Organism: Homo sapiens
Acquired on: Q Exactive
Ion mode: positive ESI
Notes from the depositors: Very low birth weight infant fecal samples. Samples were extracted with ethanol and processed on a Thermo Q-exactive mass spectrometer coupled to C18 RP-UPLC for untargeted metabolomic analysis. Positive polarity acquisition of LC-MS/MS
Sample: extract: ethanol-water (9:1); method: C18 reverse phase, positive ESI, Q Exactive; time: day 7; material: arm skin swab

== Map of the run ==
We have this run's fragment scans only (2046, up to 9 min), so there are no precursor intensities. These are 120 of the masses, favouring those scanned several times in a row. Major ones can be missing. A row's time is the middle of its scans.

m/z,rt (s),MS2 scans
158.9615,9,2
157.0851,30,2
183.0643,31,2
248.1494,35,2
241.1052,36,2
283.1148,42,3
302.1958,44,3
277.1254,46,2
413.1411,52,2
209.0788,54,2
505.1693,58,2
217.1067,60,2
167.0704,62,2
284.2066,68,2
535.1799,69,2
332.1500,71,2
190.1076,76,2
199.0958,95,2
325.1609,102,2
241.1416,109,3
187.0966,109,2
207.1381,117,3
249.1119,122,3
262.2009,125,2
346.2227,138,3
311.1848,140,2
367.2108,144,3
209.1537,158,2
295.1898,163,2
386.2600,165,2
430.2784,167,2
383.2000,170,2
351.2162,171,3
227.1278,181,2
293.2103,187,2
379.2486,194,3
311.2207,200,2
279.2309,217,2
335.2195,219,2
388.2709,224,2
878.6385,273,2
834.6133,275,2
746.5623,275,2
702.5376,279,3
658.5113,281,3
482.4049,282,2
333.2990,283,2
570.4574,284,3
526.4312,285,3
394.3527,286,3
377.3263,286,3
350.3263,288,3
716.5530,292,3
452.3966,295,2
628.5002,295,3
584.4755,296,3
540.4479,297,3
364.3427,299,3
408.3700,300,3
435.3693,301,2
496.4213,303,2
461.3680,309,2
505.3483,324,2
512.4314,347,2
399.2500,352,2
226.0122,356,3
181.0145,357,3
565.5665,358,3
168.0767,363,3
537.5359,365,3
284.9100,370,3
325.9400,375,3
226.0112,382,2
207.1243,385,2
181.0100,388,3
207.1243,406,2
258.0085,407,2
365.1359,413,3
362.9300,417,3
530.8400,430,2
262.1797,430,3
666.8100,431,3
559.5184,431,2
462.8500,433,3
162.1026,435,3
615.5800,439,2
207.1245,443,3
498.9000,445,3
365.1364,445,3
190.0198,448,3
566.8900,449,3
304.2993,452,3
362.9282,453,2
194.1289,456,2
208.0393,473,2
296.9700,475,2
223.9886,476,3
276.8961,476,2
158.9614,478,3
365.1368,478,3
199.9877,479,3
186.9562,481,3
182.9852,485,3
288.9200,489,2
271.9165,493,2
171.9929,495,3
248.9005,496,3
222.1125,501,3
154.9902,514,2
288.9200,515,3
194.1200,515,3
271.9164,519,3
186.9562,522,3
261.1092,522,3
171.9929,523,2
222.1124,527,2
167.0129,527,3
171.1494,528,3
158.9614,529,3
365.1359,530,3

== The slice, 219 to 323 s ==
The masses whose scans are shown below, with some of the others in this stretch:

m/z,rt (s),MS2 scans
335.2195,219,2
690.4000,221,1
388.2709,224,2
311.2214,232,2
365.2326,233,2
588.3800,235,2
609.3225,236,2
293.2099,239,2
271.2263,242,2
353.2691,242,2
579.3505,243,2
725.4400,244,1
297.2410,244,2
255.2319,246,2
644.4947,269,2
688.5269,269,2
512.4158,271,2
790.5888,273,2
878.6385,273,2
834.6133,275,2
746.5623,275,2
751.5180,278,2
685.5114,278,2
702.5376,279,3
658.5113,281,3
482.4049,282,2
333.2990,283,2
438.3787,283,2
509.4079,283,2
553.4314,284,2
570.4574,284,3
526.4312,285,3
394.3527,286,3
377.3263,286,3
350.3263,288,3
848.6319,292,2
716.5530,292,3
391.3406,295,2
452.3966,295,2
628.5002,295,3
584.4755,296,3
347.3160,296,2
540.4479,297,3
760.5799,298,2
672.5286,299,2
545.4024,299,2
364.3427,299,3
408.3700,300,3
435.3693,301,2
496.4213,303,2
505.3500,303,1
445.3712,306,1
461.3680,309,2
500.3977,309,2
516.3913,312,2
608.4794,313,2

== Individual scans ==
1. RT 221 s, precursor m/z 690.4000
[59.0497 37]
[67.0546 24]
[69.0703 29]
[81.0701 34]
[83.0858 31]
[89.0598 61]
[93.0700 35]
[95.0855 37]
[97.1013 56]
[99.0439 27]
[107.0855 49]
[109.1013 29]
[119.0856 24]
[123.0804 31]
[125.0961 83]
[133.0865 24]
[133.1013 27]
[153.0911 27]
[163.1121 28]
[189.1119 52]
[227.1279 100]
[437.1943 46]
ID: By mass alone: 163.1121 C11H15O+, 133.1013 C10H13+, 133.0865 C6H13O3+, 119.0856 C9H11+, 109.1013 C8H13+, 107.0855 C8H11+, 97.1013 C7H13+, 95.0855 C7H11+, 93.0700 C7H9+, 89.0598 C4H9O2+, 83.0858 C6H11+, 81.0701 C6H9+, 69.0703 C5H9+, 67.0546 C5H7+, 59.0497 C3H7O+. Possible markers: 133.0865 (polyethylene glycol unit), 89.0598 (polyethylene glycol unit). No confident formula. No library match.

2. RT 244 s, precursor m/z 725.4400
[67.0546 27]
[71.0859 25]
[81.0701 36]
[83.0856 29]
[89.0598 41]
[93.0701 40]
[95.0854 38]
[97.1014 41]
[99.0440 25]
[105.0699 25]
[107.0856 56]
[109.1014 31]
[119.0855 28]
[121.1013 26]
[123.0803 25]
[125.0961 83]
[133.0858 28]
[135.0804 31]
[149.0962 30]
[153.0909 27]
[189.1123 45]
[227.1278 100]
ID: By mass alone: 121.1013 C9H13+, 119.0855 C9H11+, 109.1014 C8H13+, 107.0856 C8H11+, 105.0699 C8H9+, 97.1014 C7H13+, 95.0854 C7H11+, 93.0701 C7H9+, 89.0598 C4H9O2+, 83.0856 C6H11+, 81.0701 C6H9+, 71.0859 C5H11+, 67.0546 C5H7+. Possible markers: 89.0598 (polyethylene glycol unit). No confident formula. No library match.

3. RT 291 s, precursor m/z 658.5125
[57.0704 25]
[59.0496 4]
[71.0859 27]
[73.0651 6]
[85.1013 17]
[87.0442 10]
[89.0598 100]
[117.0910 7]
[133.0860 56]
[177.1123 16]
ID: [M+NH4]+ of C33H68O11; a weak lead is C13-Alcohol-10-ethoxylate, CCCCCCCCCCCCCOCCOCCOCCOCCOCCOCCOCCOCCOCCOCCO or something close to it. (p = 0.52).
Annotated peaks: 177.1123 C8H17O4+; 133.0860 C6H13O3+; 117.0910 C6H13O2+; 89.0598 C4H9O2+; 87.0442 C4H7O2+; 85.1013 C6H13+; 73.0651 C4H9O+; 71.0859 C5H11+; 59.0496 C3H7O+; 57.0704 C4H9+
Structure candidates for C33H68O11 [M+NH4]+, most likely first: C13-Alcohol-10-ethoxylate, CCCCCCCCCCCCCOCCOCCOCCOCCOCCOCCOCCOCCOCCOCCO 38%; CC(C)CCCCCCCCCCOCCOCCOCCOCCOCCOCCOCCOCCOCCOCCO 4%; not listed 58%

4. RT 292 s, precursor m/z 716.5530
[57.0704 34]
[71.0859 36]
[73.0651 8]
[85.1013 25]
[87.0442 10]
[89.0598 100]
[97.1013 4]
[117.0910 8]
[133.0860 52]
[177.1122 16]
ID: [M+NH4]+ of C36H74O12; a weak lead is CCCCCCCCCCCCCCOCCOCCOCCOCCOCCOCCOCCOCCOCCOCCOCCO or something close to it. (p = 0.56). Likely class: Organooxygen compounds.
Annotated peaks: 177.1122 C8H17O4+; 133.0860 C6H13O3+; 117.0910 C6H13O2+; 97.1013 C7H13+; 89.0598 C4H9O2+; 87.0442 C4H7O2+; 85.1013 C6H13+; 73.0651 C4H9O+; 71.0859 C5H11+; 57.0704 C4H9+

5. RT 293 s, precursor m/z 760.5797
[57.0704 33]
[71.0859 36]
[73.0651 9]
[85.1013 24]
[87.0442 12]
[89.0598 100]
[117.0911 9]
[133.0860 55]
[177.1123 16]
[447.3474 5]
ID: [M+NH4]+ of C38H78O13; a weak lead is CCCCCCCCCCCCCCOCCOCCOCCOCCOCCOCCOCCOCCOCCOCCOCCOCCO or something close to it. (p = 0.53). Likely class: Organooxygen compounds.
Annotated peaks: 177.1123 C8H17O4+; 133.0860 C6H13O3+; 117.0911 C6H13O2+; 89.0598 C4H9O2+; 87.0442 C4H7O2+; 85.1013 C6H13+; 73.0651 C4H9O+; 71.0859 C5H11+; 57.0704 C4H9+

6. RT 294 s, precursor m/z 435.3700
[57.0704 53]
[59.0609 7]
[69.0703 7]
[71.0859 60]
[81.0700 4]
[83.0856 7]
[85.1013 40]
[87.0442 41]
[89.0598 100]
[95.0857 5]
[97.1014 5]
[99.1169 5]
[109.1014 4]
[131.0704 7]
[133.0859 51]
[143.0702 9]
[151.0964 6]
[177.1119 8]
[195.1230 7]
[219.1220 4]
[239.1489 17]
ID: [M+H]+ of C24H50O6; a weak lead is CCCCCCCCCCCCCCOCCOCCOCCOCCOCCO or something close to it. (p = 0.52). Likely class: Organooxygen compounds.
Annotated peaks: 239.1489 C10H23O6+; 219.1220 C10H19O5+; 195.1230 C8H19O5+; 151.0964 C6H15O4+; 143.0702 C7H11O3+; 131.0704 C6H11O3+; 109.1014 C8H13+; 99.1169 C7H15+; 97.1014 C7H13+; 95.0857 C7H11+; 87.0442 C4H7O2+; 85.1013 C6H13+; 83.0856 C6H11+; 81.0700 C6H9+; 71.0859 C5H11+; 69.0703 C5H9+; 57.0704 C4H9+

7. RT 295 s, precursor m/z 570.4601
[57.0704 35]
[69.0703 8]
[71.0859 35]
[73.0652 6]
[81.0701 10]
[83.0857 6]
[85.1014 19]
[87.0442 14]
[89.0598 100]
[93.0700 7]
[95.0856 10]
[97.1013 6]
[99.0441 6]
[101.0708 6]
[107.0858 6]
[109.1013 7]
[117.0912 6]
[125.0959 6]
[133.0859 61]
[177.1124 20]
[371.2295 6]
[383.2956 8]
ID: [M+NH4]+ of C29H60O9; a weak lead is CCCCCCCCCCCCCOCCOCCOCCOCCOCCOCCOCCOCCO or something close to it. (p = 0.51). Likely class: Organooxygen compounds.
Annotated peaks: 371.2295 C16H35O9+; 177.1124 C8H17O4+; 133.0859 C6H13O3+; 117.0912 C6H13O2+; 109.1013 C8H13+; 107.0858 C8H11+; 99.0441 C5H7O2+; 97.1013 C7H13+; 95.0856 C7H11+; 93.0700 C7H9+; 89.0598 C4H9O2+; 87.0442 C4H7O2+; 85.1014 C6H13+; 83.0857 C6H11+; 81.0701 C6H9+; 73.0652 C4H9O+; 71.0859 C5H11+; 69.0703 C5H9+; 57.0704 C4H9+

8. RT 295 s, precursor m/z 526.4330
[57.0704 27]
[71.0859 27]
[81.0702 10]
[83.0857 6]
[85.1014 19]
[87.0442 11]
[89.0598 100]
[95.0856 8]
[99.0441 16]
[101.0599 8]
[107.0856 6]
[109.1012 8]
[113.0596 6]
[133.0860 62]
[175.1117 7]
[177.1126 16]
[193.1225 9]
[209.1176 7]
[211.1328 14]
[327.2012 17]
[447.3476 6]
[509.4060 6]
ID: Ion C27H60NO8+, likely [M+NH4]+ of C27H56O8; structure open. (p = 0.92). Likely class: Organooxygen compounds.
Annotated peaks: 509.4060 C27H57O8+ loss of NH3; 327.2012 C14H31O8+; 211.1328 C12H19O3+; 209.1176 C12H17O3+; 193.1225 C12H17O2+; 175.1117 C12H15O+; 113.0596 C6H9O2+; 109.1012 C8H13+; 107.0856 C8H11+; 101.0599 C5H9O2+; 99.0441 C5H7O2+; 95.0856 C7H11+; 87.0442 C4H7O2+; 85.1014 C6H13+; 83.0857 C6H11+; 81.0702 C6H9+; 71.0859 C5H11+; 57.0704 C4H9+

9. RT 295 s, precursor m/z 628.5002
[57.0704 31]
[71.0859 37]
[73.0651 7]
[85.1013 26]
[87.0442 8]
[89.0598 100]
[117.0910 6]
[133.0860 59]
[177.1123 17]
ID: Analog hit: Polidocanol | CCCCCCCCCCCCOCCOCCOCCOCCOCCOCCOCCOCCOCCO | [M+NH4]+ | delta +28.0313 | +C2H4. That gives C32H66O10 ([M+NH4]+). Likely change: C2H4 more (chain two carbons longer, or two methyls).
Annotated peaks: 177.1123 C8H17O4+; 133.0860 C6H13O3+; 117.0910 C6H13O2+; 89.0598 C4H9O2+; 87.0442 C4H7O2+; 85.1013 C6H13+; 73.0651 C4H9O+; 71.0859 C5H11+; 57.0704 C4H9+

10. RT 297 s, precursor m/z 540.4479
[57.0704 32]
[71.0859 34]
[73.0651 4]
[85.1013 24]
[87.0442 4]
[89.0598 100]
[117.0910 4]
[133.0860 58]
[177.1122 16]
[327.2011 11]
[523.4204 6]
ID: Ion C28H62NO8+, likely [M+NH4]+ of C28H58O8; structure open. (p = 0.99). Likely class: Organooxygen compounds.
Annotated peaks: 523.4204 C28H59O8+ loss of NH3; 327.2011 C14H31O8+; 117.0910 C6H13O2+; 87.0442 C4H7O2+; 85.1013 C6H13+; 73.0651 C4H9O+; 71.0859 C5H11+; 57.0704 C4H9+
Structure candidates for C28H58O8 [M+NH4]+, most likely first: CCCCCCCCCCCCCCOCCOCCOCCOCCOCCOCCOCCO 48%; not listed 52%

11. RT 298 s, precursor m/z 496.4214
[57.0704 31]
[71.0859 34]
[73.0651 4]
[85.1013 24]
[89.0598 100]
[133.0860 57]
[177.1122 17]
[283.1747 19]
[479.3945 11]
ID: [M+NH4]+ of C26H54O7; a weak lead is 3,6,9,12,15,18-Hexaoxadotriacontan-1-ol, CCCCCCCCCCCCCCOCCOCCOCCOCCOCCOCCO or something close to it. (p = 0.58).
Annotated peaks: 479.3945 C26H55O7+ loss of NH3; 283.1747 C12H27O7+; 85.1013 C6H13+; 73.0651 C4H9O+; 71.0859 C5H11+; 57.0704 C4H9+

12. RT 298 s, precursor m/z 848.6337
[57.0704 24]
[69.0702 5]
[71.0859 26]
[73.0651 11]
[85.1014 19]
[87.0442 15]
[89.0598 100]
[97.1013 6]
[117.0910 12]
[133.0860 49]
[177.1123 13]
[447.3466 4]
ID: Ion C42H90NO15+, likely [M+NH4]+ of C42H86O15; structure open. (p = 0.96). Likely class: Organooxygen compounds.
Annotated peaks: 447.3466 C28H47O4+; 177.1123 C8H17O4+; 133.0860 C6H13O3+; 117.0910 C6H13O2+; 97.1013 C7H13+; 89.0598 C4H9O2+; 87.0442 C4H7O2+; 85.1014 C6H13+; 73.0651 C4H9O+; 71.0859 C5H11+; 69.0702 C5H9+; 57.0704 C4H9+

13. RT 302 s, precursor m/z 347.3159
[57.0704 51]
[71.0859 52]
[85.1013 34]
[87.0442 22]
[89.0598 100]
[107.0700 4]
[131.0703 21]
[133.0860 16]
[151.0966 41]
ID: [M+H]+ of C20H42O4; probably 2-[2-(2-tetradecoxyethoxy)ethoxy]ethanol, CCCCCCCCCCCCCCOCCOCCOCCO or a near isomer. (p = 0.70). Likely class: Organooxygen compounds.
Annotated peaks: 151.0966 C6H15O4+; 131.0703 C6H11O3+; 107.0700 C4H11O3+; 87.0442 C4H7O2+; 85.1013 C6H13+; 71.0859 C5H11+; 57.0704 C4H9+

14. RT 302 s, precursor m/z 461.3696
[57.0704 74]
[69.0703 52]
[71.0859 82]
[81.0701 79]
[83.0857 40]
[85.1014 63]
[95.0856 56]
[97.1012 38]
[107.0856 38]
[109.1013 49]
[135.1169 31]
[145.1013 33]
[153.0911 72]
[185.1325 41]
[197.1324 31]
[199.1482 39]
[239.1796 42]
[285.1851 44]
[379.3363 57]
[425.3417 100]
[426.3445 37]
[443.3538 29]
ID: By mass alone: 145.1013 C11H13+, 135.1169 C10H15+, 109.1013 C8H13+, 107.0856 C8H11+, 97.1012 C7H13+, 95.0856 C7H11+, 85.1014 C6H13+, 83.0857 C6H11+, 81.0701 C6H9+, 71.0859 C5H11+, 69.0703 C5H9+, 57.0704 C4H9+. No confident formula. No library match.

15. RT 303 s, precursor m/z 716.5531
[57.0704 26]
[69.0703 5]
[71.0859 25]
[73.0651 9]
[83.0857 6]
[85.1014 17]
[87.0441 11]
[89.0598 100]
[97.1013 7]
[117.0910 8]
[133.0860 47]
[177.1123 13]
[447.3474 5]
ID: [M+NH4]+ of C36H74O12; a weak lead is CCCCCCCCCCCCCCOCCOCCOCCOCCOCCOCCOCCOCCOCCOCCOCCO or something close to it. (p = 0.56). Likely class: Organooxygen compounds.
Annotated peaks: 177.1123 C8H17O4+; 133.0860 C6H13O3+; 117.0910 C6H13O2+; 97.1013 C7H13+; 89.0598 C4H9O2+; 87.0441 C4H7O2+; 85.1014 C6H13+; 83.0857 C6H11+; 73.0651 C4H9O+; 71.0859 C5H11+; 69.0703 C5H9+; 57.0704 C4H9+

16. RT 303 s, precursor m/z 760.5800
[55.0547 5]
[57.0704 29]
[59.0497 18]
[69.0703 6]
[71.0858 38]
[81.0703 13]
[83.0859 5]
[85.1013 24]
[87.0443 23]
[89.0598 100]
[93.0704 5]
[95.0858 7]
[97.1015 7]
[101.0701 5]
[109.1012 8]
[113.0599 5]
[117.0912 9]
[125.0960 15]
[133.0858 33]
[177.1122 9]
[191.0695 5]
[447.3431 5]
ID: Ion C38H82NO13+, likely [M+NH4]+ of C38H78O13; structure open. (p = 0.94).
Annotated peaks: 191.0695 C11H11O3+; 177.1122 C8H17O4+; 133.0858 C6H13O3+; 117.0912 C6H13O2+; 113.0599 C6H9O2+; 109.1012 C8H13+; 97.1015 C7H13+; 95.0858 C7H11+; 93.0704 C7H9+; 89.0598 C4H9O2+; 87.0443 C4H7O2+; 85.1013 C6H13+; 83.0859 C6H11+; 81.0703 C6H9+; 71.0858 C5H11+; 69.0703 C5H9+; 59.0497 C3H7O+; 57.0704 C4H9+; 55.0547 C4H7+
Structure candidates for C38H78O13 [M+NH4]+, most likely first: CCCCCCCCCCCCCCOCCOCCOCCOCCOCCOCCOCCOCCOCCOCCOCCOCCO 52%; not listed 48%

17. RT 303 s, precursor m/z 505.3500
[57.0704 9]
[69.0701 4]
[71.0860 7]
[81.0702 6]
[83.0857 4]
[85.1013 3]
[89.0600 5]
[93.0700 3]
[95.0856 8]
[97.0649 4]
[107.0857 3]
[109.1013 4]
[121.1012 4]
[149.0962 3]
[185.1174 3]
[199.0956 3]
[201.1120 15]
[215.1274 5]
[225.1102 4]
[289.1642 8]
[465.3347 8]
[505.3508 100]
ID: Best ion formula, uncertain: C28H50NaO6+. (p = 0.58).
Annotated peaks: 505.3508 precursor; 289.1642 C14H25O6+; 225.1102 C10H18NaO4+; 215.1274 C11H19O4+; 201.1120 C10H17O4+; 199.0956 C10H15O4+; 185.1174 C10H17O3+; 149.0962 C10H13O+; 121.1012 C9H13+; 109.1013 C8H13+; 107.0857 C8H11+; 97.0649 C6H9O+; 95.0856 C7H11+; 93.0700 C7H9+; 85.1013 C6H13+; 83.0857 C6H11+; 81.0702 C6H9+; 71.0860 C5H11+; 69.0701 C5H9+; 57.0704 C4H9+

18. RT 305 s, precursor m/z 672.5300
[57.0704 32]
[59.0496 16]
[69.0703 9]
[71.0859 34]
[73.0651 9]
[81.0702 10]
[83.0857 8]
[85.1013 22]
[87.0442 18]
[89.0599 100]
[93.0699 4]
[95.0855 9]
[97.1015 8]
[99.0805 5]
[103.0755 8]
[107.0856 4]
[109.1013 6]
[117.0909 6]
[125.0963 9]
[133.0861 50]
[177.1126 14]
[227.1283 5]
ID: [M+NH4]+ of C34H70O11; a weak lead is CCCCCCCCCCCCCCOCCOCCOCCOCCOCCOCCOCCOCCOCCOCCO or something close to it. (p = 0.57). Likely class: Organooxygen compounds.
Annotated peaks: 227.1283 C12H19O4+; 177.1126 C8H17O4+; 133.0861 C6H13O3+; 117.0909 C6H13O2+; 109.1013 C8H13+; 107.0856 C8H11+; 103.0755 C5H11O2+; 99.0805 C6H11O+; 97.1015 C7H13+; 95.0855 C7H11+; 93.0699 C7H9+; 89.0599 C4H9O2+; 87.0442 C4H7O2+; 85.1013 C6H13+; 83.0857 C6H11+; 81.0702 C6H9+; 73.0651 C4H9O+; 71.0859 C5H11+; 69.0703 C5H9+; 59.0496 C3H7O+; 57.0704 C4H9+

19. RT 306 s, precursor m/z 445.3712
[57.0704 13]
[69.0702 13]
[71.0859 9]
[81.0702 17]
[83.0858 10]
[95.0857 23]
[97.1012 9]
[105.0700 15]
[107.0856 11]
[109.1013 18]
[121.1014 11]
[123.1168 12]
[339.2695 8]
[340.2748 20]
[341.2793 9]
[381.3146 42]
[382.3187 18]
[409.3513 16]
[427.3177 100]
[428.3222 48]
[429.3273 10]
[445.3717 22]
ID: Losses from the precursor: 2 H2O to 409.3513. By mass alone: 123.1168 C9H15+, 121.1014 C9H13+, 109.1013 C8H13+, 107.0856 C8H11+, 105.0700 C8H9+, 97.1012 C7H13+, 95.0857 C7H11+, 83.0858 C6H11+, 81.0702 C6H9+, 71.0859 C5H11+, 69.0702 C5H9+, 57.0704 C4H9+. No confident formula. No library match.

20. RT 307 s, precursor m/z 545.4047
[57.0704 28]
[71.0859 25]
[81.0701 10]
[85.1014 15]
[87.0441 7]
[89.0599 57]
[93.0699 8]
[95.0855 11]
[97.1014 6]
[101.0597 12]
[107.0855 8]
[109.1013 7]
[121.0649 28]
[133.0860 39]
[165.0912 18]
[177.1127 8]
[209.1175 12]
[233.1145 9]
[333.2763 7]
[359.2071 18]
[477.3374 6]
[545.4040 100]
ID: Elutes with scan 10, and the two masses fit one molecule, C28H58O8, as [M+NH4]+ there and [M+Na]+ here. The ion is then C28H58NaO8+.
Annotated peaks: 545.4040 precursor; 209.1175 C12H17O3+; 165.0912 C10H13O2+; 121.0649 C8H9O+; 109.1013 C8H13+; 107.0855 C8H11+; 101.0597 C5H9O2+; 97.1014 C7H13+; 95.0855 C7H11+; 93.0699 C7H9+; 87.0441 C4H7O2+; 85.1014 C6H13+; 81.0701 C6H9+; 71.0859 C5H11+; 57.0704 C4H9+

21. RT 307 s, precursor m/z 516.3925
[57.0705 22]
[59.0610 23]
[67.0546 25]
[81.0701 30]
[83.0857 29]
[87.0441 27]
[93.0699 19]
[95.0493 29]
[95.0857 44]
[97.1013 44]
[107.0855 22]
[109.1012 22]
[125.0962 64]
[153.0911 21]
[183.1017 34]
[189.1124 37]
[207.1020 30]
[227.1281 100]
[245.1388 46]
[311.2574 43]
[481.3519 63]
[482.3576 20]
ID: Best ion formula, uncertain: C28H54NO7+.
Annotated peaks: 481.3519 C28H49O6+ loss of H2O + NH3; 311.2574 C19H35O3+; 245.1388 C12H21O5+; 227.1281 C12H19O4+; 207.1020 C12H15O3+; 189.1124 C9H17O4+; 183.1017 C10H15O3+; 153.0911 C9H13O2+; 109.1012 C8H13+; 107.0855 C8H11+; 97.1013 C7H13+; 95.0857 C7H11+; 95.0493 C6H7O+; 93.0699 C7H9+; 87.0441 C4H7O2+; 83.0857 C6H11+; 81.0701 C6H9+; 67.0546 C5H7+; 57.0705 C4H9+

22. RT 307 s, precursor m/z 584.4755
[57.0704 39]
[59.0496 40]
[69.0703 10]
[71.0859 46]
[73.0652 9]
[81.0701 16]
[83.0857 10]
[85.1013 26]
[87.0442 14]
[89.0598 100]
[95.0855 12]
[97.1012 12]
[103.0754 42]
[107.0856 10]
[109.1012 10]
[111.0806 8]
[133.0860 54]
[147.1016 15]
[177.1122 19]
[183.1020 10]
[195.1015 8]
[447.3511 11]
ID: [M+NH4]+ of C30H62O9; a weak lead is CCCCCCCCCCCCCCOCCOCCOCCOCCOCCOCCOCCOCCO or something close to it. (p = 0.52).
Annotated peaks: 195.1015 C11H15O3+; 183.1020 C10H15O3+; 177.1122 C8H17O4+; 147.1016 C7H15O3+; 133.0860 C6H13O3+; 111.0806 C7H11O+; 109.1012 C8H13+; 107.0856 C8H11+; 103.0754 C5H11O2+; 97.1012 C7H13+; 95.0855 C7H11+; 89.0598 C4H9O2+; 87.0442 C4H7O2+; 85.1013 C6H13+; 83.0857 C6H11+; 81.0701 C6H9+; 73.0652 C4H9O+; 71.0859 C5H11+; 69.0703 C5H9+; 59.0496 C3H7O+; 57.0704 C4H9+
Structure candidates for C30H62O9 [M+NH4]+, most likely first: CCCCCCCCCCCCCCOCCOCCOCCOCCOCCOCCOCCOCCO 38%; not listed 62%

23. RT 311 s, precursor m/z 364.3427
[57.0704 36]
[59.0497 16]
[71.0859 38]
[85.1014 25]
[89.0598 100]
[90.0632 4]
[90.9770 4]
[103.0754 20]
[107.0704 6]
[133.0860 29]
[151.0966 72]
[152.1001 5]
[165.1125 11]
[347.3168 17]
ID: Elutes with scan 13, and the two masses fit one molecule, C20H42O4, as [M+H]+ there and [M+NH4]+ here. [M+NH4]+ of C20H42O4; a weak lead is 2-[2-(2-tetradecoxyethoxy)ethoxy]ethanol, CCCCCCCCCCCCCCOCCOCCOCCO or something close to it. (p = 0.63). Likely class: Organooxygen compounds.
Annotated peaks: 347.3168 C20H43O4+ loss of NH3; 165.1125 C7H17O4+; 151.0966 C6H15O4+; 107.0704 C4H11O3+; 103.0754 C5H11O2+; 85.1014 C6H13+; 71.0859 C5H11+; 59.0497 C3H7O+; 57.0704 C4H9+

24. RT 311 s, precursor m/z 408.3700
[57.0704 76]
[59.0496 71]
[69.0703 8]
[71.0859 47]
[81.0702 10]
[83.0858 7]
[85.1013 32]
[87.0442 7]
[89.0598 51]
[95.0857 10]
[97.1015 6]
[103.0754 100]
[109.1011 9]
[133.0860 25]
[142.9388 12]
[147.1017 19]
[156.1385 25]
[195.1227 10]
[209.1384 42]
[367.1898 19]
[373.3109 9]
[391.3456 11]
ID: Ion formula C22H50NO5+; adduct and structure open. (p = 0.97).
Annotated peaks: 209.1384 C9H21O5+; 195.1227 C8H19O5+; 156.1385 C9H18NO+; 147.1017 C7H15O3+; 109.1011 C8H13+; 103.0754 C5H11O2+; 97.1015 C7H13+; 95.0857 C7H11+; 87.0442 C4H7O2+; 85.1013 C6H13+; 83.0858 C6H11+; 81.0702 C6H9+; 71.0859 C5H11+; 69.0703 C5H9+; 59.0496 C3H7O+; 57.0704 C4H9+

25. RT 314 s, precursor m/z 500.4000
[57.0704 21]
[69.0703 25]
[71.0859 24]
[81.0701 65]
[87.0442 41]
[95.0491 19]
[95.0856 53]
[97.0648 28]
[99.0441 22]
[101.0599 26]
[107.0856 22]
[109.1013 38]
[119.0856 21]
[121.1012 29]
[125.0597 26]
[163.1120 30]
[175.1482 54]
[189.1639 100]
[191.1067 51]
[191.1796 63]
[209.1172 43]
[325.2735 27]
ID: By mass alone: 163.1120 C11H15O+, 121.1012 C9H13+, 119.0856 C9H11+, 109.1013 C8H13+, 107.0856 C8H11+, 101.0599 C5H9O2+, 95.0856 C7H11+, 87.0442 C4H7O2+, 81.0701 C6H9+, 71.0859 C5H11+, 69.0703 C5H9+, 57.0704 C4H9+. No confident formula. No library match.

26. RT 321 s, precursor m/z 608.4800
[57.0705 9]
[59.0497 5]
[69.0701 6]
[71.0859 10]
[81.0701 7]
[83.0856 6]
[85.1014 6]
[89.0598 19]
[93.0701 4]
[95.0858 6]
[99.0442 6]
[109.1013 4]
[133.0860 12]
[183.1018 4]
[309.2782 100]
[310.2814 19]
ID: By mass alone: 99.0442 C5H7O2+, 95.0858 C7H11+, 89.0598 C4H9O2+, 85.1014 C6H13+, 83.0856 C6H11+, 81.0701 C6H9+, 71.0859 C5H11+, 69.0701 C5H9+, 57.0705 C4H9+. Possible markers: 89.0598 (polyethylene glycol unit). No confident formula. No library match.

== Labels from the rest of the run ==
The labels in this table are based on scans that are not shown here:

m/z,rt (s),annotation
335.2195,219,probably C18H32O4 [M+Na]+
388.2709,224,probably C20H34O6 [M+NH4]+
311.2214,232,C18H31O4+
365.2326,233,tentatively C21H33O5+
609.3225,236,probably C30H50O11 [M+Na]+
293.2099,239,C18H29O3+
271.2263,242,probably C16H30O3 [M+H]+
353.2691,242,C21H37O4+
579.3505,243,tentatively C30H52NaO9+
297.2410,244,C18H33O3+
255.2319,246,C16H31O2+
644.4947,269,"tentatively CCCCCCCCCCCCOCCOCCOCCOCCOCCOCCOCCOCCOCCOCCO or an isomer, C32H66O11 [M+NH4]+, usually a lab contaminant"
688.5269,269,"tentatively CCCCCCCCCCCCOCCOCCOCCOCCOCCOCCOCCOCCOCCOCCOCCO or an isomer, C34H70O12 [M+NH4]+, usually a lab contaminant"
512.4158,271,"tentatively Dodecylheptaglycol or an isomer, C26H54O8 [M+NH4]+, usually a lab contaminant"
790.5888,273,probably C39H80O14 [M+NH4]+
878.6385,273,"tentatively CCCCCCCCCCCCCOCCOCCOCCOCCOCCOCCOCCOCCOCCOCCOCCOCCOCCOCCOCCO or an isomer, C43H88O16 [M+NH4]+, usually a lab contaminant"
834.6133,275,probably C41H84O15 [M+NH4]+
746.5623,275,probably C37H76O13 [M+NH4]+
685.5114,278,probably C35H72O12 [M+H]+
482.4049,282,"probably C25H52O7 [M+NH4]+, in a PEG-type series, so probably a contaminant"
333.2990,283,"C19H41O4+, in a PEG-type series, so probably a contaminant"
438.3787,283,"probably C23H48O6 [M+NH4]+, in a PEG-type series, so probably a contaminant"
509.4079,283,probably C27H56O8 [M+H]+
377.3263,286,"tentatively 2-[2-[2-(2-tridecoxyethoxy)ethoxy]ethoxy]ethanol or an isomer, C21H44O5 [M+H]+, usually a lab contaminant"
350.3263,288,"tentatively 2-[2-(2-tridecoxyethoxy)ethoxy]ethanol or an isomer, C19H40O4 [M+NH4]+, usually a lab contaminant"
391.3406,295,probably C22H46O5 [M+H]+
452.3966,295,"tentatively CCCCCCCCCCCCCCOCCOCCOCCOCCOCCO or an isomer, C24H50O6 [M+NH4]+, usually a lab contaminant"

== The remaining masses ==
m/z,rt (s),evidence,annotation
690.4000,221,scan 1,unknown
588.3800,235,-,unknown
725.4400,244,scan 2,unknown
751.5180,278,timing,probably [M+Na]+ of the molecule that gives 746.5623 (C37H76O13)
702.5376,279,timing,probably [M+NH4]+ of the molecule that gives 685.5114 (C35H72O12)
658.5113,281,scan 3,"tentatively C13-Alcohol-10-ethoxylate or an isomer, C33H68O11 [M+NH4]+, usually a lab contaminant"
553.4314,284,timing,"probably [M+H]+ of the molecule that gives 570.4574 (tentatively CCCCCCCCCCCCCOCCOCCOCCOCCOCCOCCOCCOCCO or an isomer), usually a lab contaminant"
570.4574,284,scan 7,"tentatively CCCCCCCCCCCCCOCCOCCOCCOCCOCCOCCOCCOCCO or an isomer, C29H60O9 [M+NH4]+, usually a lab contaminant"
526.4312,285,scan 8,"probably C27H56O8 [M+NH4]+, in a PEG-type series, so probably a contaminant"
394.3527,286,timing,"probably [M+NH4]+ of the molecule that gives 377.3263 (C21H44O5), usually a lab contaminant"
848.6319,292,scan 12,probably C42H86O15 [M+NH4]+
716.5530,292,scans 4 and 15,"tentatively CCCCCCCCCCCCCCOCCOCCOCCOCCOCCOCCOCCOCCOCCOCCOCCO or an isomer, C36H74O12 [M+NH4]+, usually a lab contaminant"
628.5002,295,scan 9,"probably C32H66O10 [M+NH4]+, in a PEG-type series, so probably a contaminant"
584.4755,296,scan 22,"tentatively CCCCCCCCCCCCCCOCCOCCOCCOCCOCCOCCOCCOCCO or an isomer, C30H62O9 [M+NH4]+, usually a lab contaminant"
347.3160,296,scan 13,"likely 2-[2-(2-tetradecoxyethoxy)ethoxy]ethanol or an isomer, C20H42O4 [M+H]+, usually a lab contaminant"
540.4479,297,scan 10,"probably C28H58O8 [M+NH4]+, in a PEG-type series, so probably a contaminant"
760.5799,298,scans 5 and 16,"tentatively CCCCCCCCCCCCCCOCCOCCOCCOCCOCCOCCOCCOCCOCCOCCOCCOCCO or an isomer, C38H78O13 [M+NH4]+, usually a lab contaminant"
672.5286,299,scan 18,"tentatively CCCCCCCCCCCCCCOCCOCCOCCOCCOCCOCCOCCOCCOCCOCCO or an isomer, C34H70O11 [M+NH4]+, usually a lab contaminant"
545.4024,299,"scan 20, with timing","probably [M+Na]+ of the molecule that gives 540.4479 (C28H58O8), in a PEG-type series, so probably a contaminant"
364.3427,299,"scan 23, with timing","probably [M+NH4]+ of the molecule that gives 347.3160 (likely 2-[2-(2-tetradecoxyethoxy)ethoxy]ethanol or an isomer), usually a lab contaminant"
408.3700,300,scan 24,"C22H50NO5+, in a PEG-type series, so probably a contaminant"
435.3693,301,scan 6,"tentatively CCCCCCCCCCCCCCOCCOCCOCCOCCOCCO or an isomer, C24H50O6 [M+H]+, usually a lab contaminant"
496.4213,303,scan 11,"tentatively 3,6,9,12,15,18-Hexaoxadotriacontan-1-ol or an isomer, C26H54O7 [M+NH4]+, usually a lab contaminant"
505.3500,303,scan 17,tentatively C28H50NaO6+
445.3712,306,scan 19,unknown
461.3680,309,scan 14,unknown
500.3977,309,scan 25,unknown
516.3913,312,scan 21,tentatively C28H54NO7+
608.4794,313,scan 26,unknown

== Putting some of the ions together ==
- At 275 s, 2 masses probably come from one molecule, C37H76O13: 746.5623 [M+NH4]+ and 751.5180 [M+Na]+.
- At 278 s, 2 masses probably come from one molecule, C35H72O12: 685.5114 [M+H]+ and 702.5376 [M+NH4]+.
- At 284 s, 2 masses probably come from one molecule, tentatively CCCCCCCCCCCCCOCCOCCOCCOCCOCCOCCOCCOCCO or an isomer (C29H60O9), usually a lab contaminant: 570.4574 [M+NH4]+ and 553.4314 [M+H]+.
- At 286 s, 2 masses probably come from one molecule, tentatively 2-[2-[2-(2-tridecoxyethoxy)ethoxy]ethoxy]ethanol or an isomer (C21H44O5), usually a lab contaminant: 377.3263 [M+H]+ and 394.3527 [M+NH4]+.
- At 296 s, 2 masses probably come from one molecule, likely 2-[2-(2-tetradecoxyethoxy)ethoxy]ethanol or an isomer (C20H42O4), usually a lab contaminant: 347.3160 [M+H]+ and 364.3427 [M+NH4]+.
- At 297 s, 2 masses probably come from one molecule, C28H58O8, in a PEG-type series, so probably a contaminant: 540.4479 [M+NH4]+ and 545.4024 [M+Na]+.